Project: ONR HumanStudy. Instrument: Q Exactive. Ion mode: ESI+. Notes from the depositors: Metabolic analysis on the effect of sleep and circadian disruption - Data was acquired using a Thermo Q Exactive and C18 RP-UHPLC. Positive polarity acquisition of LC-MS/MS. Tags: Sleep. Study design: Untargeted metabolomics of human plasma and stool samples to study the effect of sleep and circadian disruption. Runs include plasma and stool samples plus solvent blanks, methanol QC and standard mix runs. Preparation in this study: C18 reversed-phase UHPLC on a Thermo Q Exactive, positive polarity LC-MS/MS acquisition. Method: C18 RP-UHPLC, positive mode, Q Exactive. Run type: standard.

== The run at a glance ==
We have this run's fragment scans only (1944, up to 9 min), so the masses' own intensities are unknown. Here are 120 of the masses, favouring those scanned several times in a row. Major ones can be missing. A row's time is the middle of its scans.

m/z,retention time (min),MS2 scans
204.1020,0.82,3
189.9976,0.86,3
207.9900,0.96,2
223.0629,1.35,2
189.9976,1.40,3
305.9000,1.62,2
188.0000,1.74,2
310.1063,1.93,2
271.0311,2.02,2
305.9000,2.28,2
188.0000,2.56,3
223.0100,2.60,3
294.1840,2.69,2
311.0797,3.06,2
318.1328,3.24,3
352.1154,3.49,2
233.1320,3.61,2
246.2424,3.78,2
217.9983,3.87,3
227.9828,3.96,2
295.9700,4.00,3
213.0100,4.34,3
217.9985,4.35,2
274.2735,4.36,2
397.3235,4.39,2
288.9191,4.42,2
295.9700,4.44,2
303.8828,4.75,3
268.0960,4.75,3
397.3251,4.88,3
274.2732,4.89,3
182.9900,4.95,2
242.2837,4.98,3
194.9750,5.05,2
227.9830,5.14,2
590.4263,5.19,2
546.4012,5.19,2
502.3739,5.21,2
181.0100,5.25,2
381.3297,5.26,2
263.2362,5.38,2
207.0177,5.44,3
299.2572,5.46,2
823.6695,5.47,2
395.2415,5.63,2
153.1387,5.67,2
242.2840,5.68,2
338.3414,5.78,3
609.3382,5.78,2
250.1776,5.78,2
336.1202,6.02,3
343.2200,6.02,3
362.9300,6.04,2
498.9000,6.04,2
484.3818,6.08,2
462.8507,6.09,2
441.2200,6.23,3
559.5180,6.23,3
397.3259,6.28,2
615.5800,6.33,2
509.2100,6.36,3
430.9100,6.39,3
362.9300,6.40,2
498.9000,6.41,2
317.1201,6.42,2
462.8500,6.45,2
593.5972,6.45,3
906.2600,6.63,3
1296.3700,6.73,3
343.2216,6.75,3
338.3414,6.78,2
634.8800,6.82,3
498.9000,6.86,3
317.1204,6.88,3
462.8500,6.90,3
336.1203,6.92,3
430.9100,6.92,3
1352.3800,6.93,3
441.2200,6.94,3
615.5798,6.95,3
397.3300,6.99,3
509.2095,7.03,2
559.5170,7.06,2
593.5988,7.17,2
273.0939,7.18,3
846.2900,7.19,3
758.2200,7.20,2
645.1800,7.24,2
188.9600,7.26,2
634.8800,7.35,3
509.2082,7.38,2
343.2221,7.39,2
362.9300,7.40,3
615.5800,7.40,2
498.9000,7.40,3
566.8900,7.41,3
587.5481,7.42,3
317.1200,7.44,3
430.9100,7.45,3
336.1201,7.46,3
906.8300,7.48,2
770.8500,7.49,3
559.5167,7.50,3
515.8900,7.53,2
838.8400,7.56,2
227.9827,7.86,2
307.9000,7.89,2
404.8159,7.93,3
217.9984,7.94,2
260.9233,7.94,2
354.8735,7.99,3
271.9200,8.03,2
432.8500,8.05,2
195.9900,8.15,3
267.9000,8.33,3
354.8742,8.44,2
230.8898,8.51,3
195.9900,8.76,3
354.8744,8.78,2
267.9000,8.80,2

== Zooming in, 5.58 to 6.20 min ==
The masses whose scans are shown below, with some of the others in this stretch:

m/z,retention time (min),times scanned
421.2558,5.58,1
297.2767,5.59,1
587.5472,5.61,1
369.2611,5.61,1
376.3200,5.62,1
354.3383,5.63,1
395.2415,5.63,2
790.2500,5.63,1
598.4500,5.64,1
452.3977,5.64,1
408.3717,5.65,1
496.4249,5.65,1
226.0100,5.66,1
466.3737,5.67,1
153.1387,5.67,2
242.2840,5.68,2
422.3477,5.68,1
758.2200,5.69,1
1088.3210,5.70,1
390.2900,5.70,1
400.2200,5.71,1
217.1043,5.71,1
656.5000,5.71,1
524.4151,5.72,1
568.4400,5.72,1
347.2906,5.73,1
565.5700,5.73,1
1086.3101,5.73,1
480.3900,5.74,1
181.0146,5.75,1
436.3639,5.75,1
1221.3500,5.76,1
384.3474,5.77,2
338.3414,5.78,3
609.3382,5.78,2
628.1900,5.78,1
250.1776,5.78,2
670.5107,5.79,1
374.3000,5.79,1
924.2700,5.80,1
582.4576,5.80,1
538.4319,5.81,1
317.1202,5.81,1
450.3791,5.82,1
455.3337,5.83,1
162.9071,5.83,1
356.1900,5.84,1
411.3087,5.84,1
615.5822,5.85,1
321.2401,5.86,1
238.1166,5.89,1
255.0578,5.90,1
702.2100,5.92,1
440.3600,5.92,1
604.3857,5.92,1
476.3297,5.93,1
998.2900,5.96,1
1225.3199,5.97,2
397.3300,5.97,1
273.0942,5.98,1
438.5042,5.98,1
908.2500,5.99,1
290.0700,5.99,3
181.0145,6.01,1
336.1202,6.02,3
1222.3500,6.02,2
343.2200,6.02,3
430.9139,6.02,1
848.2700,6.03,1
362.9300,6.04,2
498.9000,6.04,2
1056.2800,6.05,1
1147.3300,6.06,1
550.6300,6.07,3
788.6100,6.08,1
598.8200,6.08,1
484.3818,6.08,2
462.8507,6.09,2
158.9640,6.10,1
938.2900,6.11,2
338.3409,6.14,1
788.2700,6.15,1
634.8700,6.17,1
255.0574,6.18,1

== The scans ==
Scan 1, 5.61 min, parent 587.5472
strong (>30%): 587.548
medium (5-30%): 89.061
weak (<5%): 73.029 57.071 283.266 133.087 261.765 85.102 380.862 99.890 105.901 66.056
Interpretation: Tentatively N-[2-(hexadecanoylamino)ethyl]octadecanamide, CCCCCCCCCCCCCCCCCC(=O)NCCNC(=O)CCCCCCCCCCCCCCC or a related isomer (C36H72N2O2, [M+Na]+). Another ion of the same compound would help confirm this. Confidence 0.51.
Annotated peaks: m/z 57.071 C4H9+; m/z 73.029 C3H5O2+; m/z 85.102 C6H13+; m/z 587.548 C36H72N2NaO2+ (precursor)

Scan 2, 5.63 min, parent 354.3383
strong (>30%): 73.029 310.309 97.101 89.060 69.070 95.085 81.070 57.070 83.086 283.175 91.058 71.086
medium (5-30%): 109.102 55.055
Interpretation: Unknown.

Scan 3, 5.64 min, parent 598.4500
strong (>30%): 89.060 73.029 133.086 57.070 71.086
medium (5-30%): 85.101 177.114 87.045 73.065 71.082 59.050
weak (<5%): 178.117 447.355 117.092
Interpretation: Likely formula C30H60O10 ([M+NH4]+, ion C30H64NO10+). Confidence 0.95.
Annotated peaks: m/z 57.070 C4H9+; m/z 59.050 C3H7O+; m/z 71.086 C5H11+; m/z 73.029 C3H5O2+; m/z 73.065 C4H9O+; m/z 85.101 C6H13+; m/z 87.045 C4H7O2+; m/z 89.060 C4H9O2+; m/z 133.086 C6H13O3+; m/z 177.114 C11H15NO+•
Structure candidates for C30H60O10 [M+NH4]+, most likely first: 0.18 CCCCCCCCCCCCCOCCOCCOCCOCCOCCOCCOCCOCCOC=O (in silico); 0.04 CCCCCCCCCCCCCOCCOCCOCCOCCOCCOCCOCCOCCC(=O)O; 0.78 not listed

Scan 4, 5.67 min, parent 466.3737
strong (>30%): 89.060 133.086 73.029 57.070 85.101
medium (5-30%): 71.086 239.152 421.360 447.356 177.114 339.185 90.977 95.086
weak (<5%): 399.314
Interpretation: Ion formula C24H52NO7+; adduct and structure open. Confidence 0.90.
Annotated peaks: m/z 57.070 C4H9+; m/z 71.086 C5H11+; m/z 73.029 C3H5O2+; m/z 85.101 C6H13+; m/z 95.086 C7H11+; m/z 239.152 C13H21NO3+•

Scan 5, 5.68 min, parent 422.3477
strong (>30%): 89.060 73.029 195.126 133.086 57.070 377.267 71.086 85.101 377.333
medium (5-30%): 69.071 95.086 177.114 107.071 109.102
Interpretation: Ion formula C22H48NO6+; adduct and structure open. Confidence 0.96.
Annotated peaks: m/z 57.070 C4H9+; m/z 69.071 C5H9+; m/z 71.086 C5H11+; m/z 73.029 C3H5O2+; m/z 85.101 C6H13+; m/z 95.086 C7H11+; m/z 109.102 C8H13+; m/z 195.126 C11H17NO2+•

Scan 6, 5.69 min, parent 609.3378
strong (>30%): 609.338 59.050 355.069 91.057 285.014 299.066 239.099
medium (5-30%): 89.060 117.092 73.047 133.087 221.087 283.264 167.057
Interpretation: Likely siloxane background ion. This scan alone may not settle the call. Confidence 0.93.

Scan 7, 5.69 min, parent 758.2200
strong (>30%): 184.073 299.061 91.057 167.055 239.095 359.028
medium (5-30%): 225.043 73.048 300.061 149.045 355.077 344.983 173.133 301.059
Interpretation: Likely siloxane background ion. Confidence 0.95.

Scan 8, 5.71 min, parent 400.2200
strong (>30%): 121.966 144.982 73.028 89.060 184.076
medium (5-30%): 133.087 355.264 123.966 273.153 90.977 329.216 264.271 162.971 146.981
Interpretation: No confident match or formula.

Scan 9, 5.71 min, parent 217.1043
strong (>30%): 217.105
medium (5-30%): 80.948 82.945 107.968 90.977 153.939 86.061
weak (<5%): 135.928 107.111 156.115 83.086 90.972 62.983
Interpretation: Likely inorganic or metal-containing ion. This scan alone may not settle the call. Confidence 0.78.

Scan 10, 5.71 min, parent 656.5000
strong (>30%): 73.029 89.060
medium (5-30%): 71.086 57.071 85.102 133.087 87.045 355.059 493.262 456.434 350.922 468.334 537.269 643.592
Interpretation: Not annotated.

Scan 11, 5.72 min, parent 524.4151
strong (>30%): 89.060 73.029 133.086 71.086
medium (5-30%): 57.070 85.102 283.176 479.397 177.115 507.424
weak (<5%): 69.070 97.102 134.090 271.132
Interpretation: Likely formula C27H54O8 ([M+NH4]+, ion C27H58NO8+). Confidence 0.94. Class: Carboxylic acids and derivatives.
Annotated peaks: m/z 57.070 C4H9+; m/z 69.070 C5H9+; m/z 71.086 C5H11+; m/z 73.029 C3H5O2+; m/z 85.102 C6H13+; m/z 97.102 C7H13+; m/z 283.176 C12H27O7+
Structure candidates for C27H54O8 [M+NH4]+, most likely first: 0.14 CCCCCCCCCCCCCCOCCOCCOCCOCCOCCOCCOC=O (in silico); 0.86 not listed

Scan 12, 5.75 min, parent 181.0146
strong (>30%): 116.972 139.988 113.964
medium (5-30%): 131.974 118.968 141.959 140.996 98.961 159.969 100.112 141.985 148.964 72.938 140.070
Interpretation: Likely inorganic or metal-containing ion. Confidence 0.80.

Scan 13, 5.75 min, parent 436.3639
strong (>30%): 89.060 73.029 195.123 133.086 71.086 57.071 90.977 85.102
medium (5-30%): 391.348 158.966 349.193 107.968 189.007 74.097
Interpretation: Likely formula C23H46O6 ([M+NH4]+, ion C23H50NO6+). This scan alone may not settle the call. Confidence 0.76.
Annotated peaks: m/z 57.071 C4H9+; m/z 71.086 C5H11+; m/z 73.029 C3H5O2+; m/z 85.102 C6H13+; m/z 195.123 C8H19O5+
Structure candidates for C23H46O6 [M+NH4]+, most likely first: 0.17 CCCCCCCCCCCCCCOCCOCCOCCOCCOC=O (in silico); 0.83 not listed

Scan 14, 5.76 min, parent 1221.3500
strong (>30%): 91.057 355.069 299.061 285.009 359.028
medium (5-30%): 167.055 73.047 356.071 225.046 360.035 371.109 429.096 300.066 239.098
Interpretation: Likely siloxane background ion. Confidence 0.95.

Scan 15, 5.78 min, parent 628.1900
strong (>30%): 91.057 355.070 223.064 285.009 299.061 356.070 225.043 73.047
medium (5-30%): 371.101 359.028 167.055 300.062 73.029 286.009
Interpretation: Likely siloxane background ion. Confidence 0.95.

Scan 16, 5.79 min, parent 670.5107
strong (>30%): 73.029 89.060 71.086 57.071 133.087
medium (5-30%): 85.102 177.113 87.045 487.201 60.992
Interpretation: Likely formula C34H68O11 ([M+NH4]+, ion C34H72NO11+). Confidence 0.76.
Annotated peaks: m/z 57.071 C4H9+; m/z 60.992 CHO3+; m/z 71.086 C5H11+; m/z 73.029 C3H5O2+; m/z 85.102 C6H13+; m/z 87.045 C4H7O2+; m/z 89.060 C4H9O2+

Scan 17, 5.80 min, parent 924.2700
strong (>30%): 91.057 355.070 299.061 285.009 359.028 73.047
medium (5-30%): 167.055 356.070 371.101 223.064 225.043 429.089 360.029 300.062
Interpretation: Likely siloxane background ion. Confidence 0.95.

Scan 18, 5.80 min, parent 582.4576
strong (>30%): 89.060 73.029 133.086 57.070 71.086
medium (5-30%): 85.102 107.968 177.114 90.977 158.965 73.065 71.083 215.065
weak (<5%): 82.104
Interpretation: Likely formula C30H60O9 ([M+NH4]+, ion C30H64NO9+). Confidence 0.82.
Annotated peaks: m/z 57.070 C4H9+; m/z 71.086 C5H11+; m/z 73.029 C3H5O2+; m/z 73.065 C4H9O+; m/z 85.102 C6H13+; m/z 89.060 C4H9O2+; m/z 133.086 C6H13O3+; m/z 177.114 C11H15NO+•

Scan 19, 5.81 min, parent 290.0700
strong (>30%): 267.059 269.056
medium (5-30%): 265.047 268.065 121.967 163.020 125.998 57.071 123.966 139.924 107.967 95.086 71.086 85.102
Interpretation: Not annotated.

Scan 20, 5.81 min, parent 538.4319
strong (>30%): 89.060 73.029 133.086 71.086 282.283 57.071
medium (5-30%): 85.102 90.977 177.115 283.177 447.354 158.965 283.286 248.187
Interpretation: Tentative composition C28H60NO8+. Confidence 0.74.
Annotated peaks: m/z 57.071 C4H9+; m/z 71.086 C5H11+; m/z 73.029 C3H5O2+; m/z 85.102 C6H13+; m/z 177.115 C11H15NO+•

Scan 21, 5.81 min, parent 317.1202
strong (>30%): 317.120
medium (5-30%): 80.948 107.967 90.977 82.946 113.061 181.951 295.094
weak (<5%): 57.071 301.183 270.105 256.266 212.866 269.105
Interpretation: Tentative composition C12H22NaO8+. Another ion of the same compound would help confirm this.

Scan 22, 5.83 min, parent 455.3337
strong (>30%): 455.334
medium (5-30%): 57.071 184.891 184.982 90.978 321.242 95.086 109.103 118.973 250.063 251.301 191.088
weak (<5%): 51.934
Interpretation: Ion formula C24H48NaO6+; adduct and structure open. Another ion of the same compound would help confirm this.

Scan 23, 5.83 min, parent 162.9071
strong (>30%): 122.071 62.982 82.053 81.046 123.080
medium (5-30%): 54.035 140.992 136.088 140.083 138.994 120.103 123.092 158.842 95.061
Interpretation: Not annotated.

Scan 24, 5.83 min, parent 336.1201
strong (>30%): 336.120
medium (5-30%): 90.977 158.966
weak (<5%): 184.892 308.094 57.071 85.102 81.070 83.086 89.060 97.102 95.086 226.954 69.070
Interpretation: Tentative composition C18H19NNaO4+.

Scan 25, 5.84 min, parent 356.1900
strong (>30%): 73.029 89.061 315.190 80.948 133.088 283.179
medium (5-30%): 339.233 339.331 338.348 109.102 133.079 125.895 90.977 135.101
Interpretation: Unassigned.

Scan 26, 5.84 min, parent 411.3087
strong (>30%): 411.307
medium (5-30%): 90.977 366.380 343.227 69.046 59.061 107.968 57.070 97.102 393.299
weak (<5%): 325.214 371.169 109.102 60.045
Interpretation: Losses from the precursor: H2O to 393.299.

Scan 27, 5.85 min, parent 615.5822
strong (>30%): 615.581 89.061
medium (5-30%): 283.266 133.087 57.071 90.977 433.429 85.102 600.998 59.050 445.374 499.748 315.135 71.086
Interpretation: Unassigned.

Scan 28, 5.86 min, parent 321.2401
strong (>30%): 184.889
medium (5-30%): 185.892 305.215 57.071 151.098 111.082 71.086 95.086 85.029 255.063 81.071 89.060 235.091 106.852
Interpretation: No annotation.

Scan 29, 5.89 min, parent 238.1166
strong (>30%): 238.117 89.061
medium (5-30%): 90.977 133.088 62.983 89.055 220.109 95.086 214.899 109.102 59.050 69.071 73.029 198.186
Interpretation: Unknown.

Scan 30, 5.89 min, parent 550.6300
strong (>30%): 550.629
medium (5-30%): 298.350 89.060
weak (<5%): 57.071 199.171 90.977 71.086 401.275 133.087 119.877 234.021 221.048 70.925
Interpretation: No annotation.

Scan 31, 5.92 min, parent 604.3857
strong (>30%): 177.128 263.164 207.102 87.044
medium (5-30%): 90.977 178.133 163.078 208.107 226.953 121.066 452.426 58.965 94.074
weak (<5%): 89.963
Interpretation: Tentatively Cc1cc(CCC(=O)OCCOCCOCCOC(=O)CCc2cc(C)c(O)c(C(C)(C)C)c2)cc(C(C)(C)C)c1O (C34H50O8, [M+NH4]+). Confidence 0.65.
Annotated peaks: m/z 87.044 C4H7O2+; m/z 177.128 C12H17O+; m/z 207.102 C12H15O3+; m/z 263.164 C16H23O3+
Structure candidates for C34H50O8 [M+NH4]+, most likely first: 0.65 Cc1cc(CCC(=O)OCCOCCOCCOC(=O)CCc2cc(C)c(O)c(C(C)(C)C)c2)cc(C(C)(C)C)c1O; 0.35 not listed

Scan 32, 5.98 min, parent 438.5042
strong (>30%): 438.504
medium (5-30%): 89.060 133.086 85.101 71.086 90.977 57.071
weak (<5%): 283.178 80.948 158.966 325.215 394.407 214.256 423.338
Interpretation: No confident match or formula.

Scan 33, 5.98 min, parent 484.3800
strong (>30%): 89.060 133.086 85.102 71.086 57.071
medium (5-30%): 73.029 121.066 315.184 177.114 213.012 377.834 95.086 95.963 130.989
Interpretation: Unassigned.

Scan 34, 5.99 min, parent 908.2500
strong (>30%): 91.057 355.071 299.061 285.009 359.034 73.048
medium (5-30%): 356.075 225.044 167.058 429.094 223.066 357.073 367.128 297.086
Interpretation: Likely siloxane background ion. Confidence 0.95.

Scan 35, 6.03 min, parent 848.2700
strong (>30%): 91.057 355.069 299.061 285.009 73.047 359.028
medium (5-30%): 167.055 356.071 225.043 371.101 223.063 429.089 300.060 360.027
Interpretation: Likely siloxane background ion. Confidence 0.95.

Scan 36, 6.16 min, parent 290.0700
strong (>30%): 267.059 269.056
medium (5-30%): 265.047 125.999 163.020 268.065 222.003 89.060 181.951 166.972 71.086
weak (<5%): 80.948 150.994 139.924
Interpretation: No annotation.

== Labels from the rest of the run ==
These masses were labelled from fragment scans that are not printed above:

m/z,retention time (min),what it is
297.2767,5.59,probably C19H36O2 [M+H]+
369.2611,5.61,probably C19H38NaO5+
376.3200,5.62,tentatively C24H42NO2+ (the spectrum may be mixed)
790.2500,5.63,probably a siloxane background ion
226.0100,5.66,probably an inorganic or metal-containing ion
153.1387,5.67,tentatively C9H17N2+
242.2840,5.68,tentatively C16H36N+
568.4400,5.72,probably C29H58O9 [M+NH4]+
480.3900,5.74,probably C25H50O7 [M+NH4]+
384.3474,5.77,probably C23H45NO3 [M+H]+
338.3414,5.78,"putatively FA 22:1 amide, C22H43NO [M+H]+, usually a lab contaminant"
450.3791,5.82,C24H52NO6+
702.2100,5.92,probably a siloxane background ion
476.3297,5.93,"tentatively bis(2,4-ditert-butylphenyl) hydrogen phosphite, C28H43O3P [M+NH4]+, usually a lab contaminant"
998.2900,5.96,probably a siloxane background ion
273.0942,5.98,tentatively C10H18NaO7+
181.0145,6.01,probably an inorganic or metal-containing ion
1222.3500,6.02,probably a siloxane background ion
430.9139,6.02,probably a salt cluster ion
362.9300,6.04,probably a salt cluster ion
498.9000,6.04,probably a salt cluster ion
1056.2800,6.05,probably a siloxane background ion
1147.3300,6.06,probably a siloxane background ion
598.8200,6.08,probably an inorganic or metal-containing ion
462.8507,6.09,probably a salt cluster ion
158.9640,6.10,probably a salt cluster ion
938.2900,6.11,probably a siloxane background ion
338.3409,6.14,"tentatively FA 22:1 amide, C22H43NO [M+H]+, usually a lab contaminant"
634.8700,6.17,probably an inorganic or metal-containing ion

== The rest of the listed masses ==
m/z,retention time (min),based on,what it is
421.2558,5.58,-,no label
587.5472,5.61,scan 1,"tentatively N-[2-(hexadecanoylamino)ethyl]octadecanamide or an isomer, C36H72N2O2 [M+Na]+, usually a lab contaminant"
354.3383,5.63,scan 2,no label
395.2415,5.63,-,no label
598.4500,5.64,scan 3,probably C30H60O10 [M+NH4]+
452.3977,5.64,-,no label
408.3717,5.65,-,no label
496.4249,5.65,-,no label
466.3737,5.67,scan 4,C24H52NO7+
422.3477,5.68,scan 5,C22H48NO6+
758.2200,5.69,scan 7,probably a siloxane background ion
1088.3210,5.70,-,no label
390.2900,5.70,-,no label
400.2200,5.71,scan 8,no label
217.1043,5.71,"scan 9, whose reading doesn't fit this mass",no label
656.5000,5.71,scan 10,no label
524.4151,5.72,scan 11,probably C27H54O8 [M+NH4]+
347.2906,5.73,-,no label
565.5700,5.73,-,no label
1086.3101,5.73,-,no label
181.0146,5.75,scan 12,probably an inorganic or metal-containing ion
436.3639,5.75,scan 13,probably C23H46O6 [M+NH4]+
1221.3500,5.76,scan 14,probably a siloxane background ion
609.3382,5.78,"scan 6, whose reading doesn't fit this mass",no label
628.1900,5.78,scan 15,probably a siloxane background ion
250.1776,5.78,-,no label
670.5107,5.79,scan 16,probably C34H68O11 [M+NH4]+
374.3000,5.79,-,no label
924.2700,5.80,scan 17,probably a siloxane background ion
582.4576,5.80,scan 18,probably C30H60O9 [M+NH4]+
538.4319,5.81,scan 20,tentatively C28H60NO8+
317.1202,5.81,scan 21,tentatively C12H22NaO8+
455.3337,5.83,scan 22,probably C24H48NaO6+
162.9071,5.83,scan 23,no label
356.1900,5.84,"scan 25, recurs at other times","no label (perhaps background, or a peak's tail)"
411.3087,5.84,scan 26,no label
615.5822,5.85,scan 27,no label
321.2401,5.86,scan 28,no label
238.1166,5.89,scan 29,no label
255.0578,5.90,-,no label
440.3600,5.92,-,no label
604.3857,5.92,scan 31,"tentatively Cc1cc(CCC(=O)OCCOCCOCCOC(=O)CCc2cc(C)c(O)c(C(C)(C)C)c2)cc(C(C)(C)C)c1O, C34H50O8 [M+NH4]+, usually a lab contaminant"
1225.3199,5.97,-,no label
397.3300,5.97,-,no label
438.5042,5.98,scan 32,no label
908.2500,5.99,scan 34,probably a siloxane background ion
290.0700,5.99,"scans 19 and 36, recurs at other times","no label (perhaps background, or a peak's tail)"
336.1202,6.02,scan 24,tentatively C18H19NNaO4+
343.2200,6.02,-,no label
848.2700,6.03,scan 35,probably a siloxane background ion
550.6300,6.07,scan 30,no label
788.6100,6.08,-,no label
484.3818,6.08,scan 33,no label
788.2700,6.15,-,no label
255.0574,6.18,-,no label